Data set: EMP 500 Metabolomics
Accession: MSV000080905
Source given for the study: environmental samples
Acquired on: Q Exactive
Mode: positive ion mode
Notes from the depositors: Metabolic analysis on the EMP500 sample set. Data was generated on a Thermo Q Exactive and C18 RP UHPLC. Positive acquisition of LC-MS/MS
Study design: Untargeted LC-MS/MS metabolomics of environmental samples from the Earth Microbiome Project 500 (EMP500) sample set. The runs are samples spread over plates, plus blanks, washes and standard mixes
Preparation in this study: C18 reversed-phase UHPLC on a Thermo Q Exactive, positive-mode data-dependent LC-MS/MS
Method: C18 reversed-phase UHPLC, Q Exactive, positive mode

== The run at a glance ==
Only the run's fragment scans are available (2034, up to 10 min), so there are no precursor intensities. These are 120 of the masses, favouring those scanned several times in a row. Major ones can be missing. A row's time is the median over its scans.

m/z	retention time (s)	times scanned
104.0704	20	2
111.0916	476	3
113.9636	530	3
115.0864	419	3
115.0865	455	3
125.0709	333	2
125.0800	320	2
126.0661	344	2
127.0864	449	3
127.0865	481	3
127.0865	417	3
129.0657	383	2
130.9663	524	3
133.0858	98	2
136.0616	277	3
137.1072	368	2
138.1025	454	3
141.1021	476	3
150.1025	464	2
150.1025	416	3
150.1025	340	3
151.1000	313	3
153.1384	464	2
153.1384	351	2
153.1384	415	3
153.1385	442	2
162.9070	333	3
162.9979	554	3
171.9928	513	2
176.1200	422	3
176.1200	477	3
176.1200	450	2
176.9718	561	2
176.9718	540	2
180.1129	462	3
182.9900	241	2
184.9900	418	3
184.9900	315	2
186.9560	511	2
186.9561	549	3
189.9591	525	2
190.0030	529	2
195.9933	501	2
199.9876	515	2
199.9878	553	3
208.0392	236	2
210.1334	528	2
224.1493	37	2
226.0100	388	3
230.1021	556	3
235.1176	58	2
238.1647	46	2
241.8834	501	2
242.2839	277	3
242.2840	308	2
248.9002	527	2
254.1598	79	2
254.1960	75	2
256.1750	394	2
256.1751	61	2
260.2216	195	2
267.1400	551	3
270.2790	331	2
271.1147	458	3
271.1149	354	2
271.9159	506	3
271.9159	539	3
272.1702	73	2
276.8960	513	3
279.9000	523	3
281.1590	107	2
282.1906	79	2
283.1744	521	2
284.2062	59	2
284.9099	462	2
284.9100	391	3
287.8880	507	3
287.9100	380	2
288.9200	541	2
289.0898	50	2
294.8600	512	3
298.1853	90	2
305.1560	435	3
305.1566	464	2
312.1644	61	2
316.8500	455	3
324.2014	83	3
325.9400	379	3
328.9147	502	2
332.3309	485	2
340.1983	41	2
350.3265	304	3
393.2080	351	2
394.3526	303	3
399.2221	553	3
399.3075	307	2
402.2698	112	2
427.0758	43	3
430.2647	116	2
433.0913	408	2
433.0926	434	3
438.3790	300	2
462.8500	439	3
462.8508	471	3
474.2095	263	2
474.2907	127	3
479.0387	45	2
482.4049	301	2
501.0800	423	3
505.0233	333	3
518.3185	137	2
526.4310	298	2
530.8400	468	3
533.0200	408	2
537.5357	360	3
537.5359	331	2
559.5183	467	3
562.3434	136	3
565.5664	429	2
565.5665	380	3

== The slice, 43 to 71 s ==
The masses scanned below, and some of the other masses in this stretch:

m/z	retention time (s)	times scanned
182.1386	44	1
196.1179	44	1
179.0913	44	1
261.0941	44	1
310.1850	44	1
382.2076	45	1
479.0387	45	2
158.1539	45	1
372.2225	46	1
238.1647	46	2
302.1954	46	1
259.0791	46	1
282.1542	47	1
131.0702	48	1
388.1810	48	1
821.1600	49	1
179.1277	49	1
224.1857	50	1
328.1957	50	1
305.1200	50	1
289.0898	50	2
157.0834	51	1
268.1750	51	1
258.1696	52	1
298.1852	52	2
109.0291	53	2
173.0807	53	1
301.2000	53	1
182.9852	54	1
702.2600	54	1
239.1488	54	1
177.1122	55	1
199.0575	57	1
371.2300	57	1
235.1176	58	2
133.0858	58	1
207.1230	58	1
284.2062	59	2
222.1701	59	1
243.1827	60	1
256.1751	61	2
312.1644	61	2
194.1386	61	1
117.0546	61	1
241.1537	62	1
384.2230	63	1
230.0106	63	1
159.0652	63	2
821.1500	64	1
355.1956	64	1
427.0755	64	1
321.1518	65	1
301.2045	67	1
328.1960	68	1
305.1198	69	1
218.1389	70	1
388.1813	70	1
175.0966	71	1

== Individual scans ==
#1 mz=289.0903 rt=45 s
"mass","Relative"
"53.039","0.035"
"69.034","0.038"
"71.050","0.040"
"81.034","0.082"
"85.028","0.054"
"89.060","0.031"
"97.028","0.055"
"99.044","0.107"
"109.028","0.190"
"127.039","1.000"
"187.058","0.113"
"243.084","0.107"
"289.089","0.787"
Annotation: C12H16O8, [M+H]+: 2-methyl-3-[(2S,3R,4S,5S,6R)-3,4,5-trihydroxy-6-(hydroxymethyl)oxan-2-yl]oxypyran-4-one or an isomer (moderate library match). Cc1occc(=O)c1OC1OC(CO)C(O)C(O)C1O. (Organooxygen compounds).
Peak formulas, by exact mass:
  53.039: C4H5+
  69.034: C4H5O+
  81.034: C5H5O+
  85.028: C4H5O2+
  97.028: C5H5O2+ (loss of C7H12O6)
  109.028: C6H5O2+ (loss of C6H12O6)
  127.039: C6H7O3+ (loss of C6H10O5)
  289.089: C12H17O8+ precursor

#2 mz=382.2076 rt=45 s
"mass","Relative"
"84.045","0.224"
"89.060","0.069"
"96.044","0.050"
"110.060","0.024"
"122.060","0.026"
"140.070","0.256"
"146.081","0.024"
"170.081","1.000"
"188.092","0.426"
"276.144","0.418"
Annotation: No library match. Formula candidates: C16H32NO9+, score 0.77. Under C16H32NO9+: fragment formulas: 276.144 C12H22NO6+, 188.092 C8H14NO4+, 170.081 C8H12NO3+, 89.060 C4H9O2+.

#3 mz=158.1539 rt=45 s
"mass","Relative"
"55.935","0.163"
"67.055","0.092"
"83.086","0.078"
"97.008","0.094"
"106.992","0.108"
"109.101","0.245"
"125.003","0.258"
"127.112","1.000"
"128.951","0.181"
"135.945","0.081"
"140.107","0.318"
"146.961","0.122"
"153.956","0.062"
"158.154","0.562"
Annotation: Ion formula C9H20NO+; adduct and structure open.
Peak formulas, by exact mass:
  67.055: C5H7+
  83.086: C6H11+ (loss of C3H9NO)
  109.101: C8H13+
  127.112: C8H15O+ (loss of CH5N)
  158.154: C9H20NO+ precursor

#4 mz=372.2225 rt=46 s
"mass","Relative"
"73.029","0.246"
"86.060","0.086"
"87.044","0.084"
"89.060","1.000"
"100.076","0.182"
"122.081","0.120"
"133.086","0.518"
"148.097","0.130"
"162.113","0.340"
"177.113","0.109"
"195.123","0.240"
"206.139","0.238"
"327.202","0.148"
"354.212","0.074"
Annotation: Ion formula C15H34NO9+; adduct and structure open. Likely class: Carboxylic acids and derivatives. A better scan would help confirm this.
Peak formulas, by exact mass:
  73.029: C3H5O2+
  87.044: C4H7O2+
  89.060: C4H9O2+
  162.113: C7H16NO3+
  177.113: C8H17O4+ (loss of C7H17NO5)
  195.123: C8H19O5+ (loss of C7H15NO4)
  206.139: C9H20NO4+ (loss of C6H14O5)
  327.202: C14H31O8+ (loss of CH3NO)
  354.212: C15H32NO8+ (loss of H2O)

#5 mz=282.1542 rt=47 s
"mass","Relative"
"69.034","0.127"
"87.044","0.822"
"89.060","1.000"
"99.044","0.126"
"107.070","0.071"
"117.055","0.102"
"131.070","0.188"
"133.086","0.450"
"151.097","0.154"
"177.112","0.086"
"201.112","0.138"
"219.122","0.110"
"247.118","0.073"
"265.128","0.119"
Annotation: C11H24NO7+; most likely C11H20O7 as [M+NH4]+. No structure assigned.
Chance of each structure for C11H20O7 [M+NH4]+:
  C=C(OCCOCCOCCOCCO)C(=O)O, p=16%
  OCCOCCOCCOCCOC1OC2OC12, p=3%
  CC(=O)C(=O)OCCOCCOCCOCCO (in silico), p=3%
  something else, p=78%
Peak formulas, by exact mass:
  69.034: C4H5O+
  87.044: C4H7O2+ (loss of C7H17NO5)
  89.060: C4H9O2+ (loss of C7H15NO5)
  99.044: C5H7O2+
  107.070: C4H11O3+ (loss of C7H13NO4)
  117.055: C5H9O3+ (loss of C6H15NO4)
  131.070: C6H11O3+ (loss of C5H13NO4)
  151.097: C6H15O4+ (loss of C5H9NO3)
  177.112: C8H17O4+ (loss of C3H7NO3)
  201.112: C10H17O4+
  219.122: C10H19O5+ (loss of CH5NO2)
  247.118: C11H19O6+ (loss of H2O + NH3)
  265.128: C11H21O7+ (loss of NH3)

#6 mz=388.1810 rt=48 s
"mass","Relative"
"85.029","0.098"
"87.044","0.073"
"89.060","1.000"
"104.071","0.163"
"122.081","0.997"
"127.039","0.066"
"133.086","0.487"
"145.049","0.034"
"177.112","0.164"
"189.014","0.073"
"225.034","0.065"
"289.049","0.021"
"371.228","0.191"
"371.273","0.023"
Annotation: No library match. Formula candidates: C14H30NO11+, score 0.64. Under C14H30NO11+: peaks explained: 177.112 C8H17O4+, 127.039 C6H7O3+, 89.060 C4H9O2+, 87.044 C4H7O2+, 85.029 C4H5O2+.

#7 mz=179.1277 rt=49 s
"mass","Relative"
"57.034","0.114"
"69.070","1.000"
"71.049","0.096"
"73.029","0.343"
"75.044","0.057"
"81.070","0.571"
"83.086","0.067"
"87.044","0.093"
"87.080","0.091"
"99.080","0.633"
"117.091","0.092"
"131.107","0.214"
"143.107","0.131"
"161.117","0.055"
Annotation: Ion formula C8H19O4+; adduct and structure open.
Peak formulas, by exact mass:
  57.034: C3H5O+
  69.070: C5H9+
  71.049: C4H7O+
  73.029: C3H5O2+
  75.044: C3H7O2+ (loss of C5H12O2)
  81.070: C6H9+
  83.086: C6H11+
  87.044: C4H7O2+
  87.080: C5H11O+ (loss of C3H8O3)
  99.080: C6H11O+
  117.091: C6H13O2+ (loss of C2H6O2)
  131.107: C7H15O2+ (loss of CH4O2)
  143.107: C8H15O2+ (loss of 2 H2O)
  161.117: C8H17O3+ (loss of H2O)

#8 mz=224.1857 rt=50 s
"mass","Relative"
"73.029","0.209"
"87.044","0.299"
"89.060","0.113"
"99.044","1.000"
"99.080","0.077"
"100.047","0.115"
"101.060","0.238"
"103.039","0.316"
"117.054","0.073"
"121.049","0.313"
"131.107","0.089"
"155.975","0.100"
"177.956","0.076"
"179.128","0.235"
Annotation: Best ion formula, uncertain: C10H26NO4+. This ion alone may not settle the call.
Peak formulas, by exact mass:
  73.029: C3H5O2+
  87.044: C4H7O2+
  89.060: C4H9O2+
  99.044: C5H7O2+
  99.080: C6H11O+
  101.060: C5H9O2+
  103.039: C4H7O3+
  117.054: C5H9O3+
  121.049: C4H9O4+
  131.107: C7H15O2+
  179.128: C8H19O4+ (loss of C2H7N)

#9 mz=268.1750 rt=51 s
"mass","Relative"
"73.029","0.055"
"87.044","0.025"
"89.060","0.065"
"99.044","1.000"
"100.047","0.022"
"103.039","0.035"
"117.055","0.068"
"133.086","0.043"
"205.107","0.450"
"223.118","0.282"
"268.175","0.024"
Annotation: Ion formula C11H26NO6+; adduct and structure open.
Peak formulas, by exact mass:
  73.029: C3H5O2+
  89.060: C4H9O2+ (loss of C7H17NO4)
  99.044: C5H7O2+
  117.055: C5H9O3+
  205.107: C9H17O5+
  223.118: C9H19O6+ (loss of C2H7N)
  268.175: C11H26NO6+ precursor

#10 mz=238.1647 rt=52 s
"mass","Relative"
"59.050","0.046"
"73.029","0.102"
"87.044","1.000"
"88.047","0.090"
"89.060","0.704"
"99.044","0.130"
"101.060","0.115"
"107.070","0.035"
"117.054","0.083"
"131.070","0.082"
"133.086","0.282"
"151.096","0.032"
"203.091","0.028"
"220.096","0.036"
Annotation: Ion formula C10H24NO5+; adduct and structure open.
Chance of each structure:
  15-Crown-5, C1COCCOCCOCCOCCO1 as [M+NH4]+, p=18%
  2-[2-[2-(2-ethenoxyethoxy)ethoxy]ethoxy]ethanol, C=COCCOCCOCCOCCO as [M+NH4]+, p=17%
  2-[2-[2-[2-(2-aminoethoxy)ethoxy]ethoxy]ethoxy]ethanol, NCCOCCOCCOCCOCCO as [M+H]+, p=10%
  something else, p=55%
Peak formulas, by exact mass:
  59.050: C3H7O+ (loss of C7H17NO4)
  73.029: C3H5O2+
  87.044: C4H7O2+
  89.060: C4H9O2+ (loss of C6H15NO3)
  99.044: C5H7O2+
  101.060: C5H9O2+
  117.054: C5H9O3+

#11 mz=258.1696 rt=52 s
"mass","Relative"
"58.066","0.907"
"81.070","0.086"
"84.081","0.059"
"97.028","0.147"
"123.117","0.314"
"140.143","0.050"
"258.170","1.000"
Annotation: C13H24NO4+; most likely C13H23NO4 as [M+H]+. No structure assigned.
Chance of each structure for C13H23NO4 [M+H]+:
  4-oxo-4-(2,2,6,6-tetramethylpiperidin-4-yl)oxybutanoic acid, CC1(C)CC(OC(=O)CCC(=O)O)CC(C)(C)N1, p=39%
  COC(=O)CC(=O)OC1CC(C)(C)NC(C)(C)C1, p=7%
  something else, p=54%
Peak formulas, by exact mass:
  58.066: C3H8N+
  81.070: C6H9+ (loss of C7H15NO4)
  84.081: C5H10N+ (loss of C8H14O4)
  97.028: C5H5O2+ (loss of C8H19NO2)
  123.117: C9H15+ (loss of C4H9NO4)
  140.143: C9H18N+ (loss of C4H6O4)
  258.170: C13H24NO4+ precursor

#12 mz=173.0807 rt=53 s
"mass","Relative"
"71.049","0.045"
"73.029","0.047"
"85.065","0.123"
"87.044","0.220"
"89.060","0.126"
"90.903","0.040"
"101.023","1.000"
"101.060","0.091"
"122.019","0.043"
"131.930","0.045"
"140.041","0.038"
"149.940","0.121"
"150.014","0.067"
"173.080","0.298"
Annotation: Best ion formula, uncertain: C8H13O4+.
Peak formulas, by exact mass:
  71.049: C4H7O+ (loss of C4H6O3)
  73.029: C3H5O2+ (loss of C5H8O2)
  85.065: C5H9O+ (loss of C3H4O3)
  87.044: C4H7O2+ (loss of C4H6O2)
  89.060: C4H9O2+ (loss of C4H4O2)
  101.023: C4H5O3+ (loss of C4H8O)
  101.060: C5H9O2+ (loss of C3H4O2)
  173.080: C8H13O4+ precursor

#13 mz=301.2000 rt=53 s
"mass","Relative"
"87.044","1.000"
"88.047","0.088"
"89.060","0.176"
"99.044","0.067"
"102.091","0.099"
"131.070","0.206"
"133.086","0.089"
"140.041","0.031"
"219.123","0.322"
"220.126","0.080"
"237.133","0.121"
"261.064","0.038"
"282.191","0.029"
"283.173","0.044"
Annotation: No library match. Formula candidates: C16H29O5+, score 0.39. Low-mass fragments fit 131.070 C6H11O3+, 102.091 C5H12NO+, 89.060 C4H9O2+, 87.044 C4H7O2+.

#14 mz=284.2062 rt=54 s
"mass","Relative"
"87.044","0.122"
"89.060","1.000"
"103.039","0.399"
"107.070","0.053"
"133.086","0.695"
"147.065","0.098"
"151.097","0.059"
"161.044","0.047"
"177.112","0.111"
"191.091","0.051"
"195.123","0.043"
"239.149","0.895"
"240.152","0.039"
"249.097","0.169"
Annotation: C12H30NO6+; most likely C12H26O6 as [M+NH4]+. No structure assigned. Likely class: Organooxygen compounds.
Chance of each structure for C12H26O6 [M+NH4]+:
  3,6,9,12,15-Pentaoxaheptadecan-1-ol, CCOCCOCCOCCOCCOCCO, p=54%
  something else, p=46%
Peak formulas, by exact mass:
  87.044: C4H7O2+
  89.060: C4H9O2+
  103.039: C4H7O3+
  107.070: C4H11O3+ (loss of C8H19NO3)
  147.065: C6H11O4+
  151.097: C6H15O4+ (loss of C6H15NO2)
  195.123: C8H19O5+ (loss of C4H11NO)
  239.149: C10H23O6+ (loss of C2H7N)

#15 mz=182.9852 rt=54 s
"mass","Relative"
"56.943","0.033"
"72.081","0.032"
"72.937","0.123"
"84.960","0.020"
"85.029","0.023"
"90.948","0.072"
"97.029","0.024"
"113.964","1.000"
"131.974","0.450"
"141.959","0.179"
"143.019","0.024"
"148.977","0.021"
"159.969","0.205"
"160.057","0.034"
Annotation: Reads as inorganic or metal-containing ion.

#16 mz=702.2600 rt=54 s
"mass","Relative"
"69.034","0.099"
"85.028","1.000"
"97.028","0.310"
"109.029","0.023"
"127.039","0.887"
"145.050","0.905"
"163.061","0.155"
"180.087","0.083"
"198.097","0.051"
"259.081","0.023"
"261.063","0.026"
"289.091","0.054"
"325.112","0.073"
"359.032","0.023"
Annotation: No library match. Formula candidates: C31H44NO17+, score 0.87. Top candidate: [M+NH4]+ of C31H40O17. Under C31H44NO17+: fragment formulas: 325.112 C12H21O10+, 289.091 C12H17O8+, 198.097 C6H16NO6+, 180.087 C6H14NO5+, 163.061 C6H11O5+, 145.050 C6H9O4+, 127.039 C6H7O3+, 97.028 C5H5O2+, 85.028 C4H5O2+, 69.034 C4H5O+.

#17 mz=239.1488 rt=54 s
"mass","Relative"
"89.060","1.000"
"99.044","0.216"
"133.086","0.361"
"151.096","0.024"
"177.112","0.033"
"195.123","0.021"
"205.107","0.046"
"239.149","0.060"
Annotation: Ion formula C10H23O6+; adduct and structure open. Likely class: Organooxygen compounds. May be an in-source fragment.
Peak formulas, by exact mass:
  89.060: C4H9O2+ (loss of C6H14O4)
  99.044: C5H7O2+
  205.107: C9H17O5+
  239.149: C10H23O6+ precursor

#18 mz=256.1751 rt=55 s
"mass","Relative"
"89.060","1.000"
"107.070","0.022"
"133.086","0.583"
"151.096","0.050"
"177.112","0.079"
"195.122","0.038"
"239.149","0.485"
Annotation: C10H22O6, seen as [M+NH4]+; assigned to pentaethylene glycol, OCCOCCOCCOCCOCCO. Likely class: Organooxygen compounds.
Chance of each structure for C10H22O6 [M+NH4]+:
  pentaethylene glycol, OCCOCCOCCOCCOCCO, p=91%
  something else, p=9%
Peak formulas, by exact mass:
  89.060: C4H9O2+ (*CCOCCO)
  151.096: C6H15O4+ (*OCCOCCOCCO)
  177.112: C8H17O4+ (*CCOCCOCCOCCO)
  239.149: C10H23O6+ (loss of NH3)

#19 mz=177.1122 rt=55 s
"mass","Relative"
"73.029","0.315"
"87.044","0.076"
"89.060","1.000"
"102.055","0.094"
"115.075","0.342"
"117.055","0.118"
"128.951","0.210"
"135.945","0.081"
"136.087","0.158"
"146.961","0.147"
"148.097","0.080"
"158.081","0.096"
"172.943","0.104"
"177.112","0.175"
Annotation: Ion formula C8H17O4+; adduct and structure open.
Peak formulas, by exact mass:
  73.029: C3H5O2+ (loss of C5H12O2)
  87.044: C4H7O2+ (loss of C4H10O2)
  89.060: C4H9O2+ (loss of C4H8O2)
  115.075: C6H11O2+ (loss of C2H6O2)
  117.055: C5H9O3+ (loss of C3H8O)
  177.112: C8H17O4+ precursor

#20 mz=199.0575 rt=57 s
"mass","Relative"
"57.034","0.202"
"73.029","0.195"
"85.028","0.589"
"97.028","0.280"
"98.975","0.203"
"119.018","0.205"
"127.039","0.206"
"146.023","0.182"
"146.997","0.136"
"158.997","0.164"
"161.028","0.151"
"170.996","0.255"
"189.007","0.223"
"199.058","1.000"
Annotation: Best ion formula, uncertain: C7H12NaO5+. This ion alone may not settle the call.

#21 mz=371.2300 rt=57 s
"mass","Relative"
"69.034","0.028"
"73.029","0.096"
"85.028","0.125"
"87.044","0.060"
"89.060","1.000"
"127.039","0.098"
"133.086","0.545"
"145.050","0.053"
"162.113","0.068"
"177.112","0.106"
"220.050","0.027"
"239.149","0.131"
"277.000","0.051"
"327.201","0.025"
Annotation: [M+H]+ of C16H34O9; best candidate, uncertain: Octaethylene glycol, OCCOCCOCCOCCOCCOCCOCCOCCO. Likely class: Organooxygen compounds.
Chance of each structure for C16H34O9 [M+H]+:
  Octaethylene glycol, OCCOCCOCCOCCOCCOCCOCCOCCO, p=70%
  something else, p=30%
Peak formulas, by exact mass:
  73.029: C3H5O2+
  85.028: C4H5O2+
  87.044: C4H7O2+
  89.060: C4H9O2+
  127.039: C6H7O3+
  145.050: C6H9O4+
  177.112: C8H17O4+ (loss of C8H18O5)
  239.149: C10H23O6+ (loss of C6H12O3)

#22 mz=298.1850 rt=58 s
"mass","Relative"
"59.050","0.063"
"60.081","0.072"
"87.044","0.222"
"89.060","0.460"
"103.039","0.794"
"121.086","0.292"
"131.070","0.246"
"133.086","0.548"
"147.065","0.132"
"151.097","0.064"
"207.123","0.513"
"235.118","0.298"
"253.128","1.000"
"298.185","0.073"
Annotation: C12H28NO7+; most likely C12H24O7 as [M+NH4]+. No structure assigned. Likely class: Carboxylic acids and derivatives.
Chance of each structure for C12H24O7 [M+NH4]+:
  CCOC(=O)COCCOCCOCCOCCO, p=48%
  something else, p=52%
Peak formulas, by exact mass:
  59.050: C3H7O+
  87.044: C4H7O2+
  89.060: C4H9O2+
  103.039: C4H7O3+
  121.086: C5H13O3+ (loss of C7H15NO4)
  131.070: C6H11O3+
  147.065: C6H11O4+
  151.097: C6H15O4+ (loss of C6H13NO3)
  207.123: C9H19O5+ (loss of C3H9NO2)
  235.118: C10H19O6+
  253.128: C10H21O7+ (loss of C2H7N)
  298.185: C12H28NO7+ precursor

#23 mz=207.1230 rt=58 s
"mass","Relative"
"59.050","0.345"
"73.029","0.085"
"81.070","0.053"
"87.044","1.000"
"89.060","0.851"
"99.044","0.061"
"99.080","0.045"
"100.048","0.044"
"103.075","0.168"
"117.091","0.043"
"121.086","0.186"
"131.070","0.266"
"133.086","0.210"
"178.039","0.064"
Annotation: Ion formula C9H19O5+; adduct and structure open.
Peak formulas, by exact mass:
  59.050: C3H7O+ (loss of C6H12O4)
  73.029: C3H5O2+ (loss of C6H14O3)
  81.070: C6H9+
  87.044: C4H7O2+ (loss of C5H12O3)
  89.060: C4H9O2+ (loss of C5H10O3)
  99.044: C5H7O2+
  99.080: C6H11O+ (loss of C3H8O4)
  103.075: C5H11O2+ (loss of C4H8O3)
  117.091: C6H13O2+ (loss of C3H6O3)
  121.086: C5H13O3+ (loss of C4H6O2)
  131.070: C6H11O3+ (loss of C3H8O2)

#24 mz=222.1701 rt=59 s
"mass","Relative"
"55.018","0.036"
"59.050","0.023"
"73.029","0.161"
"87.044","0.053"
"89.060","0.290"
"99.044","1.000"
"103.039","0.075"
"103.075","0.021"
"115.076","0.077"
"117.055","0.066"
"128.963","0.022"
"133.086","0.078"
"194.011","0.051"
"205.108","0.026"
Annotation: C10H24NO4+; most likely C10H20O4 as [M+NH4]+. No structure assigned.
Peak formulas, by exact mass:
  73.029: C3H5O2+
  87.044: C4H7O2+
  89.060: C4H9O2+ (loss of C6H15NO2)
  99.044: C5H7O2+
  103.039: C4H7O3+
  115.076: C6H11O2+
  117.055: C5H9O3+

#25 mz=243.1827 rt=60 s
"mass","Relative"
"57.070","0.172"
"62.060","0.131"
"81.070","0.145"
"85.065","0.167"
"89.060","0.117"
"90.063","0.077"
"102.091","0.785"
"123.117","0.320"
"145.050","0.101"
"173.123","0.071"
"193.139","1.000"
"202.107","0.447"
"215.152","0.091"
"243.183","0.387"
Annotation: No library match. No formula scored well. Low-mass fragments fit 123.117 C9H15+, 102.091 C5H12NO+, 81.070 C6H9+, 62.060 C2H8NO+, 57.070 C4H9+.

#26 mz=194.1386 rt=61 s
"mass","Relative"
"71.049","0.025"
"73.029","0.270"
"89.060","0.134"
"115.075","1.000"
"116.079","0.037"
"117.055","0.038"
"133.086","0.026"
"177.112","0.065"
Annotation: Ion formula C8H20NO4+; adduct and structure open.
Peak formulas, by exact mass:
  73.029: C3H5O2+
  89.060: C4H9O2+ (loss of C4H11NO2)
  115.075: C6H11O2+
  177.112: C8H17O4+ (loss of NH3)

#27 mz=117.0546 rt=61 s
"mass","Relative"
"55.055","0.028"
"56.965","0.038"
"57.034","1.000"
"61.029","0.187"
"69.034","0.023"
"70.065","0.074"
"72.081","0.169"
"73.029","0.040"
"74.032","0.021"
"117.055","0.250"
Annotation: C5H9O3+; most likely C5H8O3 as [M+H]+. No structure assigned.
Peak formulas, by exact mass:
  57.034: C3H5O+ (loss of C2H4O2)
  61.029: C2H5O2+ (loss of C3H4O)
  73.029: C3H5O2+ (loss of C2H4O)
  117.055: C5H9O3+ precursor

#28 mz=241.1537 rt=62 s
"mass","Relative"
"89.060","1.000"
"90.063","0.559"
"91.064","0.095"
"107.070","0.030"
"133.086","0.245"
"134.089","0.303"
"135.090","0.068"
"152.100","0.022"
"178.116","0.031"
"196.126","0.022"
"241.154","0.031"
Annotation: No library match. No formula scored well. Low-mass fragments fit 89.060 C4H9O2+.

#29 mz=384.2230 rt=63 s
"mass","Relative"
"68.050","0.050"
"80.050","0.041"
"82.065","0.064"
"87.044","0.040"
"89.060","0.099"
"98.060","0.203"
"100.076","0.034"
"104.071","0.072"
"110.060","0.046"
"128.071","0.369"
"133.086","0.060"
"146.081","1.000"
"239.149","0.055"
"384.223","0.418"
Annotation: Precursor ion composition C16H34NO9+; no structure assigned.
Peak formulas, by exact mass:
  68.050: C4H6N+
  80.050: C5H6N+
  82.065: C5H8N+
  89.060: C4H9O2+
  98.060: C5H8NO+
  104.071: C4H10NO2+
  110.060: C6H8NO+
  128.071: C6H10NO2+
  146.081: C6H12NO3+
  239.149: C10H23O6+ (loss of C6H11NO3)
  384.223: C16H34NO9+ precursor

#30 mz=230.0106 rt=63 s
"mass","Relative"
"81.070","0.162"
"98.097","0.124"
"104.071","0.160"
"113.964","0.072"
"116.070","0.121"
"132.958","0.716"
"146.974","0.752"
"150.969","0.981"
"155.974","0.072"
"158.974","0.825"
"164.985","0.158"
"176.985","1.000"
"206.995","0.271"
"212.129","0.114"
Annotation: Reads as inorganic or metal-containing ion.

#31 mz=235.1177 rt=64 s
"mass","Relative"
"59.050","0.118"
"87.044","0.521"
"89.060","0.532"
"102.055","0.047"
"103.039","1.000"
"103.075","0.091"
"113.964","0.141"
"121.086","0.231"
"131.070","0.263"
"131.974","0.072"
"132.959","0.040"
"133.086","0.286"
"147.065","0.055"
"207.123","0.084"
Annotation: C10H19O6+; most likely C10H18O6 as [M+H]+. No structure assigned.
Chance of each structure:
  O=C1COCCOCCOCCOCCO1 as [M+H]+ (in silico), p=12%
  O=C(CO)OCCOCCOCCOCCO as [M+H-H2O]+, p=5%
  something else, p=83%
Peak formulas, by exact mass:
  59.050: C3H7O+ (loss of C7H12O5)
  87.044: C4H7O2+ (loss of C6H12O4)
  89.060: C4H9O2+ (loss of C6H10O4)
  103.039: C4H7O3+ (loss of C6H12O3)
  103.075: C5H11O2+ (loss of C5H8O4)
  121.086: C5H13O3+ (loss of C5H6O3)
  131.070: C6H11O3+ (loss of C4H8O3)
  147.065: C6H11O4+ (loss of C4H8O2)
  207.123: C9H19O5+ (loss of CO)

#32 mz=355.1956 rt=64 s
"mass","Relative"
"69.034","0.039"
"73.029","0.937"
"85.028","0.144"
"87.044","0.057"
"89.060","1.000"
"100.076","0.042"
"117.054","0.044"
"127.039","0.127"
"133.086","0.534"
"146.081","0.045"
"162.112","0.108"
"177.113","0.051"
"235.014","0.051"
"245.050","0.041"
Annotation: C15H31O9+; most likely C15H30O9 as [M+H]+. No structure assigned. Likely class: Carboxylic acids and derivatives.
Chance of each structure for C15H30O9 [M+H]+:
  O=COCCOCCOCCOCCOCCOCCOCCO (in silico), p=22%
  something else, p=78%
Peak formulas, by exact mass:
  73.029: C3H5O2+
  85.028: C4H5O2+
  87.044: C4H7O2+
  89.060: C4H9O2+
  117.054: C5H9O3+
  127.039: C6H7O3+
  177.113: C8H17O4+ (loss of C7H14O5)

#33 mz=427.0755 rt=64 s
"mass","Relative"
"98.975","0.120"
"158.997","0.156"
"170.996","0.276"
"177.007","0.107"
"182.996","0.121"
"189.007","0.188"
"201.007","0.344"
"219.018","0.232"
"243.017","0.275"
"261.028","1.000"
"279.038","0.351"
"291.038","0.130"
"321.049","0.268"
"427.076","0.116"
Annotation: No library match. Formula candidates: C11H25O13P2+, score 0.11.

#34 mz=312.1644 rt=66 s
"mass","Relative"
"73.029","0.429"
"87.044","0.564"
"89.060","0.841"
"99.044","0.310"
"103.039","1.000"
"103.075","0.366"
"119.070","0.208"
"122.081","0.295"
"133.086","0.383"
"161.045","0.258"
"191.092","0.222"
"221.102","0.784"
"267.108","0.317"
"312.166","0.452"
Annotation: Best ion formula, uncertain: C12H26NO8+.
Chance of each structure for C12H22O8 [M+NH4]+:
  O=C(O)CCOCCOCCOCCOCCC(=O)O, p=19%
  something else, p=81%
Peak formulas, by exact mass:
  73.029: C3H5O2+
  87.044: C4H7O2+
  89.060: C4H9O2+
  99.044: C5H7O2+
  103.039: C4H7O3+
  103.075: C5H11O2+
  119.070: C5H11O3+ (loss of C7H15NO5)
  122.081: C4H12NO3+ (loss of C8H14O5)
  161.045: C6H9O5+
  191.092: C8H15O5+ (loss of C4H11NO3)
  221.102: C9H17O6+ (loss of C3H9NO2)
  267.108: C10H19O8+ (loss of C2H7N)
  312.166: C12H26NO8+ precursor

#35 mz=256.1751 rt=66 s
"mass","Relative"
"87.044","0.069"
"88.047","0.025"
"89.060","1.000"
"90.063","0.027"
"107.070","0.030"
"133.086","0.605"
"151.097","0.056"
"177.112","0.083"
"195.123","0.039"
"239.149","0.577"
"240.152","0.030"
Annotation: C10H22O6, [M+NH4]+: pentaethylene glycol or an isomer (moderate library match). OCCOCCOCCOCCOCCO.
Peak formulas, by exact mass:
  87.044: C4H7O2+
  89.060: C4H9O2+
  177.112: C8H17O4+

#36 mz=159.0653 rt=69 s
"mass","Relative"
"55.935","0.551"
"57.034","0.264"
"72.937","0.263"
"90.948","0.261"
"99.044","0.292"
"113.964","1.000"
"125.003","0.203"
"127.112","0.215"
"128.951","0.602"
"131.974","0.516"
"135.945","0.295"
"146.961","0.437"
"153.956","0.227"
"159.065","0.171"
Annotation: Best ion formula, uncertain: C7H11O4+. A better scan would help confirm this. Much of the strong signal is not assigned to this ion.

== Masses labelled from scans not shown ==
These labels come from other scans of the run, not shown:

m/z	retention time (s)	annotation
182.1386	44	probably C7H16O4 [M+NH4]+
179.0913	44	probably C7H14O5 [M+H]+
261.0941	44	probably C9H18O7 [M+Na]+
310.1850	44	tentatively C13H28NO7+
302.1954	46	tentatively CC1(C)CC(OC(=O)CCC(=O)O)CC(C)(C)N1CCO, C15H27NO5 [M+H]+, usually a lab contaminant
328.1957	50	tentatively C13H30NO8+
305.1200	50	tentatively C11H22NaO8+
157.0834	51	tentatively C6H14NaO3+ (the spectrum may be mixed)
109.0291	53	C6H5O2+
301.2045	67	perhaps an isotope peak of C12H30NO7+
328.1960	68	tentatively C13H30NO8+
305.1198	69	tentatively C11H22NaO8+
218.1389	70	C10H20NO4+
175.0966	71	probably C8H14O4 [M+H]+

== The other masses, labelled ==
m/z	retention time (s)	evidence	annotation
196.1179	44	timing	probably [M+NH4]+ of the molecule that gives 179.0913 (C7H14O5)
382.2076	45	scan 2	no label
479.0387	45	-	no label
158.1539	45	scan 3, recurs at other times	C9H20NO+ (perhaps background, or a peak's tail)
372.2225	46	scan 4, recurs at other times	probably C15H34NO9+ (perhaps background, or a peak's tail)
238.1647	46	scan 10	C10H24NO5+
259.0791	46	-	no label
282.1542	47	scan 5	probably C11H20O7 [M+NH4]+
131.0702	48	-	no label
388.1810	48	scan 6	no label
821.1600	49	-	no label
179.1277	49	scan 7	C8H19O4+
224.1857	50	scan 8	tentatively C10H26NO4+
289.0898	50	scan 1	tentatively 2-methyl-3-[(2S,3R,4S,5S,6R)-3,4,5-trihydroxy-6-(hydroxymethyl)oxan-2-yl]oxypyran-4-one or an isomer, C12H16O8 [M+H]+
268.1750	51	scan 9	C11H26NO6+
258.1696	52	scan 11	probably C13H23NO4 [M+H]+
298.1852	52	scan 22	probably C12H24O7 [M+NH4]+
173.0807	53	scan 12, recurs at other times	tentatively C8H13O4+ (perhaps background, or a peak's tail)
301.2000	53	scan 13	no label
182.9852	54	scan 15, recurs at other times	probably an inorganic or metal-containing ion (perhaps background, or a peak's tail)
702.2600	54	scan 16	no label
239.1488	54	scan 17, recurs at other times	C10H23O6+ (perhaps background, or a peak's tail)
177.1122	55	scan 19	C8H17O4+
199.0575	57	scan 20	tentatively C7H12NaO5+
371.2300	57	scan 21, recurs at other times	tentatively Octaethylene glycol, C16H34O9 [M+H]+, usually a lab contaminant (perhaps background, or a peak's tail)
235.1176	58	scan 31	probably C10H18O6 [M+H]+
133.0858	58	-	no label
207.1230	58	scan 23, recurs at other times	C9H19O5+ (perhaps background, or a peak's tail)
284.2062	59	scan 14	probably C12H26O6 [M+NH4]+
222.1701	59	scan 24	probably C10H20O4 [M+NH4]+
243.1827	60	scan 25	no label
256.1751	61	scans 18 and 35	pentaethylene glycol, C10H22O6 [M+NH4]+, usually a lab contaminant
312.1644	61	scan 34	tentatively C12H26NO8+
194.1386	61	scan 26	C8H20NO4+
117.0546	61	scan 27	probably C5H8O3 [M+H]+
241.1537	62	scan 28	no label
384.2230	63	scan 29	C16H34NO9+
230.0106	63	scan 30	probably an inorganic or metal-containing ion
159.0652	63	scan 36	tentatively C7H11O4+ (the spectrum may be mixed)
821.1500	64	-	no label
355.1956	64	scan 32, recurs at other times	probably C15H30O9 [M+H]+ (perhaps background, or a peak's tail)
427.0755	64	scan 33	no label
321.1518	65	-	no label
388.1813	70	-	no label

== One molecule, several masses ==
- At 44 s, 2 masses probably come from one molecule, C7H14O5: 179.0913 [M+H]+ and 196.1179 [M+NH4]+.